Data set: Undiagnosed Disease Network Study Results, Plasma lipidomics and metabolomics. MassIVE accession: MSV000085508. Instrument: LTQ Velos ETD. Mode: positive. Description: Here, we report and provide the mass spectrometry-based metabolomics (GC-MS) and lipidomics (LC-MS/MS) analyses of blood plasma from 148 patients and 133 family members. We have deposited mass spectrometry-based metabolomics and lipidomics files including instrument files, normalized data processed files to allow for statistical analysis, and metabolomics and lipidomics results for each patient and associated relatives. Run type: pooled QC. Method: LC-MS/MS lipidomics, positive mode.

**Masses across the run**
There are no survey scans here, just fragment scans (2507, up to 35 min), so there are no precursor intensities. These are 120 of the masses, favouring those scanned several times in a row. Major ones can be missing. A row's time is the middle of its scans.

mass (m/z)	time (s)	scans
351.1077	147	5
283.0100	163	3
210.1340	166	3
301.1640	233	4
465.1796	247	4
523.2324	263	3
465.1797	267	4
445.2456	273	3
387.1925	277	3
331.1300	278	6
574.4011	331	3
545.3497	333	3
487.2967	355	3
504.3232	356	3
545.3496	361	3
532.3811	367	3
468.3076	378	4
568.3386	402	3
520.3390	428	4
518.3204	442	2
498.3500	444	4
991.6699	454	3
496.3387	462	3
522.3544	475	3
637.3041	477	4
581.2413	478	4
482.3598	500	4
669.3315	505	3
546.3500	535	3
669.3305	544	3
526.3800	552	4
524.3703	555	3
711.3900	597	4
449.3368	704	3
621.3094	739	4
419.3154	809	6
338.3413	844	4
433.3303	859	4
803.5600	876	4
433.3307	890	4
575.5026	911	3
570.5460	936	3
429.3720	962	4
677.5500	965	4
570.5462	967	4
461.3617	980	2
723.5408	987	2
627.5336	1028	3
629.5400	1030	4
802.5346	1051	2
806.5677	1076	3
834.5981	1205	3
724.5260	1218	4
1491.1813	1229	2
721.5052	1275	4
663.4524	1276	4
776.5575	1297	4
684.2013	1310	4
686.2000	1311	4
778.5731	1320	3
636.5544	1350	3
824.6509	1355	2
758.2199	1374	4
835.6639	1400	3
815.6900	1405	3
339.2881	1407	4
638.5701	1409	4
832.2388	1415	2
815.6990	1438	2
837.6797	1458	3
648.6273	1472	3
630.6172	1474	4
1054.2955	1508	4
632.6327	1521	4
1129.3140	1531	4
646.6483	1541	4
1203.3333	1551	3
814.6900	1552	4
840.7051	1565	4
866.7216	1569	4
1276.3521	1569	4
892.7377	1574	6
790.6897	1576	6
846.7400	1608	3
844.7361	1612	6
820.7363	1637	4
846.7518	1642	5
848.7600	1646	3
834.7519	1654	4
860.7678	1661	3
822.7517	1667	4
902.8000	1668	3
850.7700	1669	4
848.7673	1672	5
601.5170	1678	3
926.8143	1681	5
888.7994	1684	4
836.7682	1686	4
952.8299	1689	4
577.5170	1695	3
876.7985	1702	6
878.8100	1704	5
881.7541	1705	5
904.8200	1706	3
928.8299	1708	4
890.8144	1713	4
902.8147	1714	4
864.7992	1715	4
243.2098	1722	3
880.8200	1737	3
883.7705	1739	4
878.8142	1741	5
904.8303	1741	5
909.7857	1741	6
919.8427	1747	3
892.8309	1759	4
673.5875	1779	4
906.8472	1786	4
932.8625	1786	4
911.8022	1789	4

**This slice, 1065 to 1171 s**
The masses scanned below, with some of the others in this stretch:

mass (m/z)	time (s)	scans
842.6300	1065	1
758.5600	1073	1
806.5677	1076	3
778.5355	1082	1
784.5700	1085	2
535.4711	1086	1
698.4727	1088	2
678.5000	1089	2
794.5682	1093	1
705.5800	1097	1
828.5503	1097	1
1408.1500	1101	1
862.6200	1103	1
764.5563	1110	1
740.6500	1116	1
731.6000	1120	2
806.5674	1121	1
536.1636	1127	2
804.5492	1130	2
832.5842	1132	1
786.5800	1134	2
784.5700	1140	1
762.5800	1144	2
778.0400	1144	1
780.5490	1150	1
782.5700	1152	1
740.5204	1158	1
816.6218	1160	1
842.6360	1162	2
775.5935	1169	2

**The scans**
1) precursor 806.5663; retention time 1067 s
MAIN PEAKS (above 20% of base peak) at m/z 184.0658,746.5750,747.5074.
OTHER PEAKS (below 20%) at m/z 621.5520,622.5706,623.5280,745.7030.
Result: Tentative composition C46H81NO8P+. This scan alone may not settle the call.

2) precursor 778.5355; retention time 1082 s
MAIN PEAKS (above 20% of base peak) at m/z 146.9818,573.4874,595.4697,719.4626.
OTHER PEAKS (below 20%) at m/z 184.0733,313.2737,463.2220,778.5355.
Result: Tentative composition C42H78NNaO8P+.
Peak assignments:
- 146.9818 C2H5NaO4P+
- 463.2220 C23H37NaO6P+
- 573.4874 C37H65O4+
- 719.4626 C39H69NaO8P+ (loss of C3H9N)
- 778.5355 C42H78NNaO8P+ (precursor)

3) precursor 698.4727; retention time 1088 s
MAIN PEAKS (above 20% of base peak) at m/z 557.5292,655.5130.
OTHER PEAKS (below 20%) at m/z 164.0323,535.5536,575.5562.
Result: Composition C36H70NNaO8P+; not identified further. This scan alone may not settle the call. Some main peaks are unassigned, so the spectrum may be mixed.

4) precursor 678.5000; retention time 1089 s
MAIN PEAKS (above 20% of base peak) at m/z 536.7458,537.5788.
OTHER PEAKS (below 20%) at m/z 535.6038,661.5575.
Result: Reads as inorganic or metal-containing ion.

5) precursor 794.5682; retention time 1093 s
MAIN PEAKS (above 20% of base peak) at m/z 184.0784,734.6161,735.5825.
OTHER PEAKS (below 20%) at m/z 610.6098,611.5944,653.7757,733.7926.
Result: Tentative composition C45H81NO8P+. Some main peaks are unassigned, so the spectrum may be mixed.

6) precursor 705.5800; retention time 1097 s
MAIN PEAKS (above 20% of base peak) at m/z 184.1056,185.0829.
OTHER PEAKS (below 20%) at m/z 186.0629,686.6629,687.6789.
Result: Tentative composition C40H82O7P+. This scan alone may not settle the call. Some main peaks are unassigned, so the spectrum may be mixed.

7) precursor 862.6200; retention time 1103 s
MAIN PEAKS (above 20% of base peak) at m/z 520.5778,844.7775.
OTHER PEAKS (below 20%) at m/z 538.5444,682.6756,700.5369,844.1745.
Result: Tentative composition C46H88NO13+. This scan alone may not settle the call. Some main peaks are unassigned, so the spectrum may be mixed.

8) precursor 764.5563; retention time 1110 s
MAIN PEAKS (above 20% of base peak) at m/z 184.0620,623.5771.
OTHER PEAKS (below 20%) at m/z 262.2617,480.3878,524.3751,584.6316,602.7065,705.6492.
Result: Tentative composition C44H79NO7P+. This ion alone may not settle the call.

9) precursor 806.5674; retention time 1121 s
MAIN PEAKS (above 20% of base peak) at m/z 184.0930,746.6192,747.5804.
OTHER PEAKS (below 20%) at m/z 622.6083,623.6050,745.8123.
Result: Tentative composition C46H81NO8P+. This scan alone may not settle the call.

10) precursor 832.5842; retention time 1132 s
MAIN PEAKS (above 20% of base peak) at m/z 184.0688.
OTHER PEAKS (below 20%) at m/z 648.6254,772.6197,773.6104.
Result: Tentative composition C48H83NO8P+. Some main peaks are unassigned, so the spectrum may be mixed.

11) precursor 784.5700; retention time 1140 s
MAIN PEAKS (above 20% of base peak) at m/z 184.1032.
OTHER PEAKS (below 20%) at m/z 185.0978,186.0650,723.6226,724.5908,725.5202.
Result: Tentative composition C42H82NNaO8P+. The selected precursor is its M+2 isotope peak.

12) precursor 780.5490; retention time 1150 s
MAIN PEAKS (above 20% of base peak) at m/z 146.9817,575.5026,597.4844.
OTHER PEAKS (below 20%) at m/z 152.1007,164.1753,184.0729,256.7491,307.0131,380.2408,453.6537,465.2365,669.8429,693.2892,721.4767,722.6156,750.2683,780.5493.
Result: Likely formula C42H80NO8P ([M+Na]+, ion C42H80NNaO8P+).
Peak assignments:
- 146.9817 C2H5NaO4P+
- 465.2365 C23H39NaO6P+
- 721.4767 C39H71NaO8P+ (loss of C3H9N)
- 780.5493 C42H80NNaO8P+ (precursor)

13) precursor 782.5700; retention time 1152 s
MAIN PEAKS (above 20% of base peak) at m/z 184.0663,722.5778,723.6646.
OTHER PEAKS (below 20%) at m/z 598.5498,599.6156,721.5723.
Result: Tentative composition C44H81NO8P+. This scan alone may not settle the call.

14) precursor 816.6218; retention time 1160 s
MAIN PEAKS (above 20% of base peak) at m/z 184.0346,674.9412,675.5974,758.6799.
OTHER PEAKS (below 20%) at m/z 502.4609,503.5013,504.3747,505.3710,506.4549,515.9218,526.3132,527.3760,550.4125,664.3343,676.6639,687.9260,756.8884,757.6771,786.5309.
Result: Tentative composition C44H87N3O8P+. This ion alone may not settle the call.
Peak assignments:
- 184.0346 C6H6N3O4+
- 502.4609 C33H60NO2+
- 550.4125 C33H59O4P+•

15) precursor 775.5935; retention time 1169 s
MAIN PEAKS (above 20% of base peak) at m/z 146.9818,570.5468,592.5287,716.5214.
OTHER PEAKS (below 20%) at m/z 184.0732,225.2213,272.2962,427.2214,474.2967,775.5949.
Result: Tentative composition C42H84N2O8P+. This scan alone may not settle the call.
Peak assignments:
- 184.0732 C5H15NO4P+
- 474.2967 C24H45NO6P+
- 592.5287 C37H70NO4+
- 716.5214 C39H75NO8P+ (loss of C3H9N)
- 775.5949 C42H84N2O8P+ (precursor)

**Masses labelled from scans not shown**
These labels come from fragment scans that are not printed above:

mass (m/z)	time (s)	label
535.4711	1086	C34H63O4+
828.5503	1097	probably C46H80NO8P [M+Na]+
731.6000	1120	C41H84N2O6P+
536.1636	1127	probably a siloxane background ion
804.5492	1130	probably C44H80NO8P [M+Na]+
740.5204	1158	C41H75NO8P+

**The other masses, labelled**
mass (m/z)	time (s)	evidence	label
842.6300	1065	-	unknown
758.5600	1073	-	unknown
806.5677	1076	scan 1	tentatively C46H81NO8P+
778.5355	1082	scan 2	tentatively C42H78NNaO8P+
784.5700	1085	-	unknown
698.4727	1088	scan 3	probably C36H70NNaO8P+ (the spectrum may be mixed)
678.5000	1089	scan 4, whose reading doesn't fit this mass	unknown
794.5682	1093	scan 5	tentatively C45H81NO8P+ (the spectrum may be mixed)
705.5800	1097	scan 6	tentatively C40H82O7P+ (the spectrum may be mixed)
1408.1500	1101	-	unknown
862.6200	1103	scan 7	tentatively C46H88NO13+ (the spectrum may be mixed)
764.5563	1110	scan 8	tentatively C44H79NO7P+
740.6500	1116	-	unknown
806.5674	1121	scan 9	tentatively C46H81NO8P+
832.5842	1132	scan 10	tentatively C48H83NO8P+ (the spectrum may be mixed)
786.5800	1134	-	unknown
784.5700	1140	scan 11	perhaps an isotope peak of C42H82NNaO8P+
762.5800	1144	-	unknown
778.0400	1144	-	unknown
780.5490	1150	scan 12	probably C42H80NO8P [M+Na]+
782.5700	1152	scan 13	tentatively C44H81NO8P+
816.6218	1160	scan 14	tentatively C44H87N3O8P+
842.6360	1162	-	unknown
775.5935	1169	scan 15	tentatively C42H84N2O8P+